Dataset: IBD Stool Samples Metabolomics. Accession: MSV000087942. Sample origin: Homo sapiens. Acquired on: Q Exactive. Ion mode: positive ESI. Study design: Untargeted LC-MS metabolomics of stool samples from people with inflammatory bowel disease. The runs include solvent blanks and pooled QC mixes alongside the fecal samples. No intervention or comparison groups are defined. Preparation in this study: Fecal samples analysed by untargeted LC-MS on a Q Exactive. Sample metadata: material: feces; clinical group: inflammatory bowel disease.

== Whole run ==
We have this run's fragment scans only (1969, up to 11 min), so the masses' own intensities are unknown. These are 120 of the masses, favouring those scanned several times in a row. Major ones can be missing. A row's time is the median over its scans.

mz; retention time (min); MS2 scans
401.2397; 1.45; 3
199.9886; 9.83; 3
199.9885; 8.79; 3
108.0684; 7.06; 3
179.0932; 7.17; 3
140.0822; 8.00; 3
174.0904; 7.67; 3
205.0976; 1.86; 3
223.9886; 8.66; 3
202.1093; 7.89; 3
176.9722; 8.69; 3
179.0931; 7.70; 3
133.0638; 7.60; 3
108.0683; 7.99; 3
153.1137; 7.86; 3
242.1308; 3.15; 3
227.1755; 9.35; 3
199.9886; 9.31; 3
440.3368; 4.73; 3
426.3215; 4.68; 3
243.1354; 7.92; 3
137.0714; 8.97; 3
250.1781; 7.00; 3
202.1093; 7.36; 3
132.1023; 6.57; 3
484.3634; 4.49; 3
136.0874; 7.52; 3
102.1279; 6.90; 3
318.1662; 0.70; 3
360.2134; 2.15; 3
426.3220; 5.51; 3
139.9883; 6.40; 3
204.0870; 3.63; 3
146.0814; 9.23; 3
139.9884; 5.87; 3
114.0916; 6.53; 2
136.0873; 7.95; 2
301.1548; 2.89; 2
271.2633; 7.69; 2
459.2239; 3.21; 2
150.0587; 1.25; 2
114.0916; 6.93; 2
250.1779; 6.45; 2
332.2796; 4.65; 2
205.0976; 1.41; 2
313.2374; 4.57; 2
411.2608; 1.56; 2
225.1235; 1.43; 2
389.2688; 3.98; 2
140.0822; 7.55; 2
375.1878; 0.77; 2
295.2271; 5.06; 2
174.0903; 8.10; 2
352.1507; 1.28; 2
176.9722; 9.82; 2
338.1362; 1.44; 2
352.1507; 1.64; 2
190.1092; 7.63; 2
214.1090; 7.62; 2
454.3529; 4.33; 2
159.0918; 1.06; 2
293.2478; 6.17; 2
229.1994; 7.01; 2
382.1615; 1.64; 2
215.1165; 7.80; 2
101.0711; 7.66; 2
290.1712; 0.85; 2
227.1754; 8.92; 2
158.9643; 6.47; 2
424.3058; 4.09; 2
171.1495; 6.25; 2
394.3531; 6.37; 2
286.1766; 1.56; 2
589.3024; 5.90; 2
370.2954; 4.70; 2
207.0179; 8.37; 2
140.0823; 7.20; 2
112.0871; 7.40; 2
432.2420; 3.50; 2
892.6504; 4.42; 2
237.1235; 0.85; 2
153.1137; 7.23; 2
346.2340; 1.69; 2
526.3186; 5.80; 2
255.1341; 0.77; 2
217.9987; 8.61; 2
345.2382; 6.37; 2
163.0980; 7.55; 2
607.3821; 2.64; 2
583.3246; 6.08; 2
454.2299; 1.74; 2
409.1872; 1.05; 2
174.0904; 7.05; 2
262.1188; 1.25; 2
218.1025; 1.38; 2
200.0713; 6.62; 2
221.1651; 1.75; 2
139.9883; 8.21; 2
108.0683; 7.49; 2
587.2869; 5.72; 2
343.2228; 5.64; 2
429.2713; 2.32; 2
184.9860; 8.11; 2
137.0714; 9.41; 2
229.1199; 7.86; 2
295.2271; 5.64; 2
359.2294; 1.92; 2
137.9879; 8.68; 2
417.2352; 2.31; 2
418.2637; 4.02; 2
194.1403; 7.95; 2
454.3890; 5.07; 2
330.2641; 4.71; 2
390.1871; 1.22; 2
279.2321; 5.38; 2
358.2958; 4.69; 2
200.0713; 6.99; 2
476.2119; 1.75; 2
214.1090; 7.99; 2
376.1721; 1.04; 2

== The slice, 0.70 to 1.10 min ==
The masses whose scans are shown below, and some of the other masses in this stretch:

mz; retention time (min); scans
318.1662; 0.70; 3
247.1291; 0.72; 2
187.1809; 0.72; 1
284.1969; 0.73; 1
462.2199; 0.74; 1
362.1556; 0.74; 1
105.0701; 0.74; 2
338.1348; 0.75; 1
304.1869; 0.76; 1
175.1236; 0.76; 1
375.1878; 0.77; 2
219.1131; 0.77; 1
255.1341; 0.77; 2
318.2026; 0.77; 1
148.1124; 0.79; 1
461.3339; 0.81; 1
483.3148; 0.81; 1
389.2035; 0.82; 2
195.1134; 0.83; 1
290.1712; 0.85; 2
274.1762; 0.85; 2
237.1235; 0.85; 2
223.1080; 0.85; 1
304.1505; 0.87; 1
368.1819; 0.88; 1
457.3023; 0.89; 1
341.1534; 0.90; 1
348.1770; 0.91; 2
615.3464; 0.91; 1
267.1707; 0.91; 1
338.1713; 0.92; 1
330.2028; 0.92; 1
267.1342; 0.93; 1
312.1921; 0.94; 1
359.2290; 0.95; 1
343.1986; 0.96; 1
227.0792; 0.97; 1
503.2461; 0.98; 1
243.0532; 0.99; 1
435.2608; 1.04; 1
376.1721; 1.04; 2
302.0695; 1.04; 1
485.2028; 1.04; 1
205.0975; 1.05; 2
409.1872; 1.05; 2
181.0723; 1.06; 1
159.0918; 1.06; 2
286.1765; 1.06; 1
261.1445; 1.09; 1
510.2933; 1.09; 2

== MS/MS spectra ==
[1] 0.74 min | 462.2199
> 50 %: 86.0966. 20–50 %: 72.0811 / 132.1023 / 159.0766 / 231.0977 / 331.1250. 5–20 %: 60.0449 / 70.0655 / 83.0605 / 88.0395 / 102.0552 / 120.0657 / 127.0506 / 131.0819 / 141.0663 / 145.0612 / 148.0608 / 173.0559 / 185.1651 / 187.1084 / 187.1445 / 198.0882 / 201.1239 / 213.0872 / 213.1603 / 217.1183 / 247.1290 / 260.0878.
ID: Likely formula C18H31N5O9 ([M+H]+, ion C18H32N5O9+).
Peaks: 60.0449: C2H6NO+; 70.0655: C4H8N+; 72.0811: C4H10N+; 83.0605: C4H7N2+; 86.0966: C5H12N+; 88.0395: C3H6NO2+; 102.0552: C4H8NO2+; 120.0657: C4H10NO3+; 127.0506: C5H7N2O2+; 131.0819: C5H11N2O2+; 132.1023: C6H14NO2+; 141.0663: C6H9N2O2+; 145.0612: C5H9N2O3+; 148.0608: C5H10NO4+; 159.0766: C6H11N2O3+; 173.0559: C6H9N2O4+; 185.1651: C10H21N2O+; 187.1084: C8H15N2O3+; 187.1445: C9H19N2O2+; 198.0882: C8H12N3O3+; 201.1239: C9H17N2O3+; 213.0872: C9H13N2O4+; 213.1603: C11H21N2O2+; 217.1183: C9H17N2O4+; 231.0977: C9H15N2O5+; 247.1290: C10H19N2O5+; 260.0878: C9H14N3O6+; 331.1250: C12H19N4O7+

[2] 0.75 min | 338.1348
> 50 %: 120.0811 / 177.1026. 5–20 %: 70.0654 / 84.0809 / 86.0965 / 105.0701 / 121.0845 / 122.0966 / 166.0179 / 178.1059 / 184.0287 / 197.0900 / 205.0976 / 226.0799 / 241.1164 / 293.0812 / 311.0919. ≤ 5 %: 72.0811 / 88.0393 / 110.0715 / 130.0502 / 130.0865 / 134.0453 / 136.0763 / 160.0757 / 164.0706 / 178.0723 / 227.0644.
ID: Likely formula C15H19N3O6 ([M+H]+, ion C15H20N3O6+).
Ranked candidates for C15H19N3O6 [M+H]+: Gly-Phe-Asp, NCC(=O)NC(Cc1ccccc1)C(=O)NC(CC(=O)O)C(=O)O (0.49); not listed (0.51)
Peaks: 70.0654: C4H8N+; 72.0811: C4H10N+; 84.0809: C5H10N+; 86.0965: C5H12N+; 105.0701: C8H9+; 120.0811: C8H10N+; 122.0966: C8H12N+; 160.0757: C10H10NO+; 177.1026: C10H13N2O+; 205.0976: C11H13N2O2+

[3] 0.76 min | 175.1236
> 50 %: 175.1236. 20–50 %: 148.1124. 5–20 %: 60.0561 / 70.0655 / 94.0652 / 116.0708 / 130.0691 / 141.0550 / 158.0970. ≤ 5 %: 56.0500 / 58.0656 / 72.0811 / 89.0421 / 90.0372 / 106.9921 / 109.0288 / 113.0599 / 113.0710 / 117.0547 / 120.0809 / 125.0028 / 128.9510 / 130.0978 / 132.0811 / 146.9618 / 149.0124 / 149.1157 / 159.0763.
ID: The ion is C11H15N2+. May be an in-source fragment.
Peaks: 56.0500: C3H6N+; 58.0656: C3H8N+; 70.0655: C4H8N+; 72.0811: C4H10N+; 94.0652: C6H8N+ loss of C5H7N; 120.0809: C8H10N+ loss of C3H5N; 132.0811: C9H10N+ loss of C2H5N; 148.1124: C10H14N+ loss of HCN; 158.0970: C11H12N+ loss of NH3; 175.1236: precursor

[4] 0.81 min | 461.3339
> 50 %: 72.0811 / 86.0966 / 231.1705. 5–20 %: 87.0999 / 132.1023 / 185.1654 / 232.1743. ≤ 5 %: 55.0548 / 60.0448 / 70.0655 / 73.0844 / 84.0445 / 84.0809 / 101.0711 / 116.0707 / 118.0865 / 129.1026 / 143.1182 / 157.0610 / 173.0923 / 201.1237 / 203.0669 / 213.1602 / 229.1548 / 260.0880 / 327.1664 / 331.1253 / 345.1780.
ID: The ion is C22H45N4O6+. Likely class: Carboxylic acids and derivatives.
Peaks: 72.0811: C4H10N+; 86.0966: C5H12N+; 132.1023: C6H14NO2+; 185.1654: C10H21N2O+; 231.1705: C11H23N2O3+

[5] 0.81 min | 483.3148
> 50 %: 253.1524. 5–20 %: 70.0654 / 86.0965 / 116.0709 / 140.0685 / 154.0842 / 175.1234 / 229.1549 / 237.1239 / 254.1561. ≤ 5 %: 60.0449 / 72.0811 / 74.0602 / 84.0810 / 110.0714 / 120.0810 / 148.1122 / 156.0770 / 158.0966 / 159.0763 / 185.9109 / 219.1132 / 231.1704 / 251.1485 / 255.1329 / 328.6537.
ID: Ion formula probably C22H44N4NaO6+. Likely class: Carboxylic acids and derivatives.
Peaks: 70.0654: C4H8N+; 72.0811: C4H10N+; 86.0965: C5H12N+; 116.0709: C5H10NO2+; 120.0810: C8H10N+; 140.0685: C5H11NNaO2+; 148.1122: C10H14N+; 154.0842: C6H13NNaO2+; 175.1234: C11H15N2+; 229.1549: C11H21N2O3+; 237.1239: C12H17N2O3+; 253.1524: C11H22N2NaO3+

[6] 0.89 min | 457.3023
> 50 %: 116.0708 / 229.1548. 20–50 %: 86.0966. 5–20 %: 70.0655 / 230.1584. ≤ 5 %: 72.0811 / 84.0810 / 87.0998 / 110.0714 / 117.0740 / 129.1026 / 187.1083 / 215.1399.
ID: The ion is C22H41N4O6+.
Peaks: 70.0655: C4H8N+; 86.0966: C5H12N+; 116.0708: C5H10NO2+; 229.1548: C11H21N2O3+

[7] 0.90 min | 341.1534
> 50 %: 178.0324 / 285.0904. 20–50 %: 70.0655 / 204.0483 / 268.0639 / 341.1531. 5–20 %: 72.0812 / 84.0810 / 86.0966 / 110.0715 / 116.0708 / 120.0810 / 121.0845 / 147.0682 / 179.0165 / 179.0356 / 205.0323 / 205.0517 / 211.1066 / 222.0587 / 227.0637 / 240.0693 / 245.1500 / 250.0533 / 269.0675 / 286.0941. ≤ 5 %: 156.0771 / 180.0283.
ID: Mass differences fit C4H8 to 285.0904. Small ions: 120.0810 C8H10N+, 116.0708 C5H10NO2+, 110.0715 C5H8N3+, 86.0966 C5H12N+, 84.0810 C5H10N+, 72.0812 C4H10N+, 70.0655 C4H8N+. Possible markers: 86.0966 (leucine or isoleucine immonium), 70.0655 (proline immonium). Candidate ion formulas, none certain: C16H25N2O4S+, score 0.18. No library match.

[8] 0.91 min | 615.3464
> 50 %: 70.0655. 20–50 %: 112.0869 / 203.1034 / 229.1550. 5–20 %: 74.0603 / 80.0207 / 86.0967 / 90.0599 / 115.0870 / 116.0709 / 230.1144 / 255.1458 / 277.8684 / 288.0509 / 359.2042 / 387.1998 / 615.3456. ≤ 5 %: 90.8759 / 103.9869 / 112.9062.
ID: Small ions: 116.0709 C5H10NO2+, 115.0870 C5H11N2O+, 112.0869 C5H10N3+, 86.0967 C5H12N+, 74.0603 C3H8NO+, 70.0655 C4H8N+. Possible markers: 70.0655 (proline immonium). Formula: undetermined. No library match.

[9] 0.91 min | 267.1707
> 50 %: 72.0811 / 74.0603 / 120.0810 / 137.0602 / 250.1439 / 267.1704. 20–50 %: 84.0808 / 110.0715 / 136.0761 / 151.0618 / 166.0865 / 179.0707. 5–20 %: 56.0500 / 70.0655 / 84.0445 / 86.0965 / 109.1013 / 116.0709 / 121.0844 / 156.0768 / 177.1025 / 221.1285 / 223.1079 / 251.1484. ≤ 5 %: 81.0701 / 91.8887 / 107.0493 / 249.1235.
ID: The ion is C14H23N2O3+.
Peaks: 56.0500: C3H6N+; 70.0655: C4H8N+; 72.0811: C4H10N+; 74.0603: C3H8NO+; 81.0701: C6H9+; 84.0445: C4H6NO+; 84.0808: C5H10N+; 86.0965: C5H12N+; 107.0493: C7H7O+; 109.1013: C8H13+; 116.0709: C5H10NO2+; 120.0810: C8H10N+; 136.0761: C8H10NO+; 137.0602: C8H9O2+; 166.0865: C9H12NO2+; 177.1025: C10H13N2O+ loss of C4H10O2; 179.0707: C10H11O3+ loss of C4H12N2; 221.1285: C12H17N2O2+ loss of C2H6O; 223.1079: C11H15N2O3+ loss of C3H8; 250.1439: C14H20NO3+ loss of NH3; 267.1704: precursor

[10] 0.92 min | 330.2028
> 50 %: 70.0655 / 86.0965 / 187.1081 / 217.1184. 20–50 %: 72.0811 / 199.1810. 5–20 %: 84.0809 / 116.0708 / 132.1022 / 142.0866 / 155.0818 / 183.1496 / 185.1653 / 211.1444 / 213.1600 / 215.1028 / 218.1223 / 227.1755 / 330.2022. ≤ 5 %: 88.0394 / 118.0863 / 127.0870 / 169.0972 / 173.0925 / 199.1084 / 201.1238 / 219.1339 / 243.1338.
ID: Likely formula C15H27N3O5 ([M+H]+, ion C15H28N3O5+).
Ranked candidates for C15H27N3O5 [M+H]+: Ile-Pro-Thr, CCC(C)C(N)C(=O)N1CCCC1C(=O)NC(C(=O)O)C(C)O (0.10); Leu-Pro-Thr, CC(C)CC(N)C(=O)N1CCCC1C(=O)NC(C(=O)O)C(C)O (0.06); not listed (0.84)
Peaks: 70.0655: C4H8N+; 72.0811: C4H10N+; 84.0809: C5H10N+; 86.0965: C5H12N+; 88.0394: C3H6NO2+; 116.0708: C5H10NO2+; 118.0863: C5H12NO2+; 132.1022: C6H14NO2+; 142.0866: C7H12NO2+; 155.0818: C7H11N2O2+; 169.0972: C8H13N2O2+; 173.0925: C7H13N2O3+; 183.1496: C10H19N2O+; 185.1653: C10H21N2O+; 187.1081: C8H15N2O3+; 199.1810: C11H23N2O+; 211.1444: C11H19N2O2+; 213.1600: C11H21N2O2+; 215.1028: C9H15N2O4+; 217.1184: C9H17N2O4+; 219.1339: C9H19N2O4+; 227.1755: C12H23N2O2+; 330.2022: precursor

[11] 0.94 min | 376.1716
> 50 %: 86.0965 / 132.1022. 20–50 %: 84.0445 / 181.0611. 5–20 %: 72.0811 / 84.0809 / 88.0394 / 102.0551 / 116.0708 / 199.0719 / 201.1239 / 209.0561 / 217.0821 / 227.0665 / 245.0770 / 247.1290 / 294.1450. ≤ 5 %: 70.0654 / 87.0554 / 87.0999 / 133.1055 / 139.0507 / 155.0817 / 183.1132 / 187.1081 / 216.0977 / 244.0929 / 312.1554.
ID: Likely formula C15H25N3O8 ([M+H]+, ion C15H26N3O8+). Likely class: Polypeptides.
Ranked candidates for C15H25N3O8 [M+H]+: Asp-Glu-Leu, CC(C)CC(NC(=O)C(CCC(=O)O)NC(=O)C(N)CC(=O)O)C(=O)O (0.10); Asp-Glu-Ile, CCC(C)C(NC(=O)C(CCC(=O)O)NC(=O)C(N)CC(=O)O)C(=O)O (0.07); Glu-Asp-Ile, CCC(C)C(NC(=O)C(CC(=O)O)NC(=O)C(N)CCC(=O)O)C(=O)O (0.04); not listed (0.79)
Peaks: 70.0654: C4H8N+; 72.0811: C4H10N+; 84.0445: C4H6NO+; 84.0809: C5H10N+; 86.0965: C5H12N+; 87.0554: C3H7N2O+; 88.0394: C3H6NO2+; 102.0551: C4H8NO2+; 116.0708: C5H10NO2+; 132.1022: C6H14NO2+; 139.0507: C6H7N2O2+; 155.0817: C7H11N2O2+; 181.0611: C8H9N2O3+; 199.0719: C8H11N2O4+; 201.1239: C9H17N2O3+; 216.0977: C8H14N3O4+; 217.0821: C8H13N2O5+; 227.0665: C9H11N2O5+; 244.0929: C9H14N3O5+; 245.0770: C9H13N2O6+; 247.1290: C10H19N2O5+; 294.1450: C14H20N3O4+; 312.1554: C14H22N3O5+ loss of CH2O2 + H2O

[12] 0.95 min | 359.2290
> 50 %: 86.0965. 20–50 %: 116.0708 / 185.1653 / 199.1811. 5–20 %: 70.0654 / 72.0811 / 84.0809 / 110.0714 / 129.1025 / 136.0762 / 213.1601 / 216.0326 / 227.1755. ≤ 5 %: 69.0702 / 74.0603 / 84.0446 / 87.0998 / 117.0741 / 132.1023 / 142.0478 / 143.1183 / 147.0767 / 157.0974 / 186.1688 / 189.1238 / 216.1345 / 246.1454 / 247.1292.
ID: Likely formula C16H30N4O5 ([M+H]+, ion C16H31N4O5+).
Peaks: 70.0654: C4H8N+; 72.0811: C4H10N+; 84.0809: C5H10N+; 86.0965: C5H12N+; 110.0714: C5H8N3+; 116.0708: C5H10NO2+; 129.1025: C6H13N2O+; 136.0762: C8H10NO+; 147.0767: C5H11N2O3+; 185.1653: C10H21N2O+; 199.1811: C11H23N2O+; 213.1601: C11H21N2O2+; 227.1755: C12H23N2O2+

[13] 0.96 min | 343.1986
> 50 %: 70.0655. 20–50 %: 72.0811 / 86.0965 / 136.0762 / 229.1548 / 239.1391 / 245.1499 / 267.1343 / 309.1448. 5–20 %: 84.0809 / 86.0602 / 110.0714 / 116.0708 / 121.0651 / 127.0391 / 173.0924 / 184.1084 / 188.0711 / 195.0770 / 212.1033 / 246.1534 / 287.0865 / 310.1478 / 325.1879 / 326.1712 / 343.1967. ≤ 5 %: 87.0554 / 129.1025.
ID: [M+H]+ of C15H26N4O5; a weak lead is Asn-Pro-Ile, CCC(C)C(NC(=O)C1CCCN1C(=O)C(N)CC(N)=O)C(=O)O or something close to it.
Ranked candidates for C15H26N4O5 [M+H]+: Asn-Pro-Ile, CCC(C)C(NC(=O)C1CCCN1C(=O)C(N)CC(N)=O)C(=O)O (0.14); Asn-Pro-Leu, CC(C)CC(NC(=O)C1CCCN1C(=O)C(N)CC(N)=O)C(=O)O (0.08); not listed (0.78)
Peaks: 70.0655: C4H8N+; 72.0811: C4H10N+; 84.0809: C5H10N+; 86.0602: C4H8NO+; 86.0965: C5H12N+; 87.0554: C3H7N2O+; 110.0714: C5H8N3+; 116.0708: C5H10NO2+; 121.0651: C8H9O+; 127.0391: C6H7O3+; 129.1025: C6H13N2O+; 136.0762: C8H10NO+; 173.0924: C7H13N2O3+; 184.1084: C8H14N3O2+; 188.0711: C11H10NO2+; 195.0770: C9H11N2O3+; 212.1033: C9H14N3O3+; 229.1548: C11H21N2O3+; 239.1391: C12H19N2O3+; 245.1499: C11H21N2O4+ loss of C4H6N2O; 267.1343: C13H19N2O4+ loss of C2H8N2O; 325.1879: C15H25N4O4+ loss of H2O; 326.1712: C15H24N3O5+ loss of NH3; 343.1967: precursor

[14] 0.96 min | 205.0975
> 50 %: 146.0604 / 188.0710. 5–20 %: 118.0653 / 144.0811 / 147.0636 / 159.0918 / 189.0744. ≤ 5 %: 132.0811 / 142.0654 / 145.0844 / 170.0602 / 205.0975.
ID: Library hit: Tryptophan; C11H12N2O2; [M+H]+; NC(Cc1c[nH]c2ccccc12)C(=O)O. Could also be O=C(O)CNCc1c[nH]c2ccccc12. Belongs to Indoles and derivatives.
Peaks: 118.0653: C8H8N+ loss of C3H5NO2; 132.0811: C9H10N+ loss of C2H3NO2; 142.0654: C10H8N+ loss of CH5NO2; 144.0811: C10H10N+ loss of CH3NO2; 146.0604: C9H8NO+ loss of C2H5NO; 159.0918: C10H11N2+ loss of CH2O2; 170.0602: C11H8NO+ loss of H2O + NH3; 188.0710: C11H10NO2+ loss of NH3; 205.0975: precursor

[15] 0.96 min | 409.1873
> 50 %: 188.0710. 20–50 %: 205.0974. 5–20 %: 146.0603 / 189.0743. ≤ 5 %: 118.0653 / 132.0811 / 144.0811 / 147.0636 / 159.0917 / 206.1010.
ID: Elutes with scan 14, and together they fit one molecule, C11H12N2O2, as [M+H]+ there and [2M+H]+ here. That would make the ion C22H25N4O4+.
Peaks: 146.0603: C9H8NO+; 188.0710: C11H10NO2+; 205.0974: C11H13N2O2+

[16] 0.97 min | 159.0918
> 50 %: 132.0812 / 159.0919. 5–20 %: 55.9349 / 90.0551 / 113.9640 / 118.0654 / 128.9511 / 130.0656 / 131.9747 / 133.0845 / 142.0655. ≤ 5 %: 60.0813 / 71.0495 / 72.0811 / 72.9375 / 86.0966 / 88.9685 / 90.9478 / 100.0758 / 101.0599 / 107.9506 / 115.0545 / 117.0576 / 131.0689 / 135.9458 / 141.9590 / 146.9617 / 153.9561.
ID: The ion is C10H11N2+.
Peaks: 118.0654: C8H8N+ loss of C2H3N; 130.0656: C9H8N+ loss of CH3N; 132.0812: C9H10N+ loss of HCN; 142.0655: C10H8N+ loss of NH3; 159.0919: precursor

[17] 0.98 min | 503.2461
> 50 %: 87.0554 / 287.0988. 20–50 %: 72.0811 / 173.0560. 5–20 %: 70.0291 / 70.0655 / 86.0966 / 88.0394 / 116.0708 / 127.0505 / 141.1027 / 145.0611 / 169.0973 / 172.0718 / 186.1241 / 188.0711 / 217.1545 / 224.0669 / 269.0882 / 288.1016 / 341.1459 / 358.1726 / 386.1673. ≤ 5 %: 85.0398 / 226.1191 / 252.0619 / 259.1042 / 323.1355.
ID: Likely formula C20H34N6O9 ([M+H]+, ion C20H35N6O9+).
Peaks: 70.0291: C3H4NO+; 70.0655: C4H8N+; 72.0811: C4H10N+; 85.0398: C3H5N2O+; 86.0966: C5H12N+; 87.0554: C3H7N2O+; 88.0394: C3H6NO2+; 116.0708: C5H10NO2+; 127.0505: C5H7N2O2+; 141.1027: C7H13N2O+; 145.0611: C5H9N2O3+; 169.0973: C8H13N2O2+; 172.0718: C6H10N3O3+; 173.0560: C6H9N2O4+; 186.1241: C8H16N3O2+; 188.0711: C11H10NO2+; 217.1545: C10H21N2O3+; 224.0669: C9H10N3O4+; 252.0619: C10H10N3O5+; 287.0988: C10H15N4O6+; 323.1355: C14H19N4O5+; 341.1459: C14H21N4O6+; 358.1726: C14H24N5O6+; 386.1673: C15H24N5O7+

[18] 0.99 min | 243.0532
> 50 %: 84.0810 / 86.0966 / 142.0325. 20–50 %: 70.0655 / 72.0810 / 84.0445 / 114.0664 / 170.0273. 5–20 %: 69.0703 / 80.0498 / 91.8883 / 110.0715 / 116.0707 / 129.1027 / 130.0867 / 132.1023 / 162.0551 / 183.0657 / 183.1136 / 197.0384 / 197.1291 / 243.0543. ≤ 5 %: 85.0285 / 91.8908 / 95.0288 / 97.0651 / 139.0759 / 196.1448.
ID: Appears at about the same time as scan 14, and the two masses fit one molecule, C11H12N2O2, as [M+H]+ there and [M+K]+ here. Without that clue: Small ions: 116.0707 C5H10NO2+, 114.0664 C4H8N3O+, 110.0715 C5H8N3+, 84.0810 C5H10N+, 84.0445 C4H6NO+, 80.0498 C5H6N+, 72.0810 C4H10N+, 70.0655 C4H8N+, 69.0703 C5H9+. Possible markers: 84.0810 (lysine or pipecolate immonium), 84.0445 (glutamate or glutamine fragment), 70.0655 (proline immonium). Formula: undetermined. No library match.

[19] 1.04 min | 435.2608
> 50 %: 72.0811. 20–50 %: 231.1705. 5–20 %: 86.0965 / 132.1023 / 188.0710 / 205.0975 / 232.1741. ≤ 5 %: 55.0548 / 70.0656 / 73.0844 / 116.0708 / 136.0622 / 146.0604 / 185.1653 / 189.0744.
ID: Ion formula probably C22H35N4O5+. This spectrum alone may not be enough to confirm it.
Peaks: 72.0811: C4H10N+; 86.0965: C5H12N+; 132.1023: C6H14NO2+; 188.0710: C11H10NO2+; 205.0975: C11H13N2O2+; 231.1705: C11H23N2O3+

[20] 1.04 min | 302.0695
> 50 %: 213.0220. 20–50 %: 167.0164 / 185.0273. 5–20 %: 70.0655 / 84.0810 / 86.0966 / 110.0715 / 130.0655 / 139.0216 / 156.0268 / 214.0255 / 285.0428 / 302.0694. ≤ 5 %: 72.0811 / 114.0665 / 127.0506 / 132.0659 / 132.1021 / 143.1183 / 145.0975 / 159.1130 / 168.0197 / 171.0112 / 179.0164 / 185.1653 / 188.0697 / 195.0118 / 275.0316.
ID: The ion is C12H16NO6S+. Likely class: Carboxylic acids and derivatives.
Ranked candidates for C12H15NO6S [M+H]+: NC(CSc1cc(CCC(=O)O)cc(O)c1O)C(=O)O (in silico) (0.12); not listed (0.88)
Peaks: 70.0655: C4H8N+; 72.0811: C4H10N+; 84.0810: C5H10N+; 86.0966: C5H12N+; 130.0655: C9H8N+; 139.0216: C7H7OS+; 167.0164: C8H7O2S+; 171.0112: C7H7O3S+; 185.0273: C8H9O3S+; 195.0118: C9H7O3S+; 213.0220: C9H9O4S+ loss of C3H7NO2; 285.0428: C12H13O6S+ loss of NH3; 302.0694: precursor

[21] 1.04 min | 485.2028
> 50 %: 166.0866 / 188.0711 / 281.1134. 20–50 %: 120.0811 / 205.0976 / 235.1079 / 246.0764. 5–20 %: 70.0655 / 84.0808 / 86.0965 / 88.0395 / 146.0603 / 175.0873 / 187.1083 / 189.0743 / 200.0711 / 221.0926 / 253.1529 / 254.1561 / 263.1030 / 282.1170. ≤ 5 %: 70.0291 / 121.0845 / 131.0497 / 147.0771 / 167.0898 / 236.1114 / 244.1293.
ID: Likely formula C24H28N4O7 ([M+H]+, ion C24H29N4O7+).
Ranked candidates: NC(Cc1ccccc1)C(=O)NCC(=O)NC(CC(=O)O)C(=O)NC(Cc1ccccc1)C(=O)O as [M+H]+ (in silico) (0.06); O=C(O)CC(NC(Cc1c[nH]c2ccccc12)C(=O)O)C(=O)NC(Cc1ccccc1)C(=O)O as [M+NH4]+ (in silico) (0.05); not listed (0.89)
Peaks: 70.0291: C3H4NO+; 70.0655: C4H8N+; 84.0808: C5H10N+; 86.0965: C5H12N+; 88.0395: C3H6NO2+; 120.0811: C8H10N+; 146.0603: C9H8NO+; 166.0866: C9H12NO2+; 175.0873: C10H11N2O+; 187.1083: C8H15N2O3+; 188.0711: C11H10NO2+; 200.0711: C12H10NO2+; 205.0976: C11H13N2O2+; 221.0926: C11H13N2O3+; 235.1079: C12H15N2O3+; 244.1293: C10H18N3O4+; 246.0764: C13H12NO4+; 263.1030: C13H15N2O4+; 281.1134: C13H17N2O5+

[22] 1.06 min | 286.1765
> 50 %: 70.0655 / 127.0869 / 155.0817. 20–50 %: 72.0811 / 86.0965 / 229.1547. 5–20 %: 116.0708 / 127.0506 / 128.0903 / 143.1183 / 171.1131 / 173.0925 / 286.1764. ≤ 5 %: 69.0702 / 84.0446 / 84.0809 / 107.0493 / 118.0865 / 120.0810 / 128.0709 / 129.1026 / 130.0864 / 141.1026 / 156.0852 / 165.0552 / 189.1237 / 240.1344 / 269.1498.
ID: Likely formula C13H23N3O4 ([M+H]+, ion C13H24N3O4+).
Ranked candidates for C13H23N3O4 [M+H]+: Gly-Pro-Ile, CCC(C)C(NC(=O)C1CCCN1C(=O)CN)C(=O)O (0.15); Gly-Pro-Leu, CC(C)CC(NC(=O)C1CCCN1C(=O)CN)C(=O)O (0.10); not listed (0.75)
Peaks: 70.0655: C4H8N+; 72.0811: C4H10N+; 84.0446: C4H6NO+; 86.0965: C5H12N+; 116.0708: C5H10NO2+; 127.0506: C5H7N2O2+; 127.0869: C6H11N2O+; 129.1026: C6H13N2O+; 143.1183: C7H15N2O+; 155.0817: C7H11N2O2+; 171.1131: C8H15N2O2+; 173.0925: C7H13N2O3+; 229.1547: C11H21N2O3+ loss of C2H3NO; 240.1344: C11H18N3O3+ loss of C2H6O; 269.1498: C13H21N2O4+ loss of NH3; 286.1764: precursor

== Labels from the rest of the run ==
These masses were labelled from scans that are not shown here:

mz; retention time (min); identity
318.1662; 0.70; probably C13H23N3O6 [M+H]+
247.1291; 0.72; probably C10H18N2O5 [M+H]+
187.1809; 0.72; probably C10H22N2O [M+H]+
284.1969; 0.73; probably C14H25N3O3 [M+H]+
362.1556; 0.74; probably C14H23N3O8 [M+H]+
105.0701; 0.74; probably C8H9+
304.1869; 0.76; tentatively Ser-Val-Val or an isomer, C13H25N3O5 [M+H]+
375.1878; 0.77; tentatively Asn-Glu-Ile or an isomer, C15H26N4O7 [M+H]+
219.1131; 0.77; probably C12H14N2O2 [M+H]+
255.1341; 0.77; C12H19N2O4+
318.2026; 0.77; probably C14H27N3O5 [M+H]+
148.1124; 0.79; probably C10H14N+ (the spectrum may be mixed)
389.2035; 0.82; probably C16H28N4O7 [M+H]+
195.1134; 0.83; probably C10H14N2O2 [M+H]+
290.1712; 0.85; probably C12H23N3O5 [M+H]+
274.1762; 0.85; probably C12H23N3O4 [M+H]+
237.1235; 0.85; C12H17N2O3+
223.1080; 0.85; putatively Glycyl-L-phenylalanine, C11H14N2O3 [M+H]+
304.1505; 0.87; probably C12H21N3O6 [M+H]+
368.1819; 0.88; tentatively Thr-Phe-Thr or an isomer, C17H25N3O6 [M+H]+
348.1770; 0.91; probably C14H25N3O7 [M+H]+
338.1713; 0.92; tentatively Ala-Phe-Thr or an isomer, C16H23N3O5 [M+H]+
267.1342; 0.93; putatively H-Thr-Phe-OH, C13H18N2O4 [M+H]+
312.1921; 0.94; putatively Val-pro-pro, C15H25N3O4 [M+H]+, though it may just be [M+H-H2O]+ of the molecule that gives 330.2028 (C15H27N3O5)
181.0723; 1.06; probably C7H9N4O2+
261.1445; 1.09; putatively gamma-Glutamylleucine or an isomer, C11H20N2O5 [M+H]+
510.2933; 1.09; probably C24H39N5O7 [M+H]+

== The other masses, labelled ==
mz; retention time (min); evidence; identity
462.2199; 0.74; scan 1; probably C18H31N5O9 [M+H]+
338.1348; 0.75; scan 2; probably C15H19N3O6 [M+H]+
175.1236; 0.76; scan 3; probably C11H15N2+
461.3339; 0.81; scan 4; C22H45N4O6+
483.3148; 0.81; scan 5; tentatively C22H44N4NaO6+
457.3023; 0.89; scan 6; C22H41N4O6+
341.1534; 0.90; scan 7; unknown
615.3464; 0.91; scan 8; unknown
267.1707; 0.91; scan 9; C14H23N2O3+
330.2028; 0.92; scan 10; probably C15H27N3O5 [M+H]+
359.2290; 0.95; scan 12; probably C16H30N4O5 [M+H]+
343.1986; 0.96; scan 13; tentatively Asn-Pro-Ile or an isomer, C15H26N4O5 [M+H]+
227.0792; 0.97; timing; probably [M+Na]+ of the molecule that gives 205.0975 (putatively Tryptophan or an isomer)
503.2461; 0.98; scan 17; probably C20H34N6O9 [M+H]+
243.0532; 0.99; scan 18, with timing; probably [M+K]+ of the molecule that gives 205.0975 (putatively Tryptophan or an isomer)
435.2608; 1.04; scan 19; tentatively C22H35N4O5+
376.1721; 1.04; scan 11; probably C15H25N3O8 [M+H]+
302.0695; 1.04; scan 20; C12H16NO6S+
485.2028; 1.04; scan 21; probably C24H28N4O7 [M+H]+
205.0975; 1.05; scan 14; putatively Tryptophan or an isomer, C11H12N2O2 [M+H]+
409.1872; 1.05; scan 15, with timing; probably [2M+H]+ of the molecule that gives 205.0975 (putatively Tryptophan or an isomer)
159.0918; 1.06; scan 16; C10H11N2+
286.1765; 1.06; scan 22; probably C13H23N3O4 [M+H]+

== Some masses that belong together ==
- At 1.05 min, 4 masses probably come from one molecule, putatively Tryptophan or an isomer (C11H12N2O2): 205.0975 [M+H]+, 227.0792 [M+Na]+, 243.0532 [M+K]+ and 409.1872 [2M+H]+.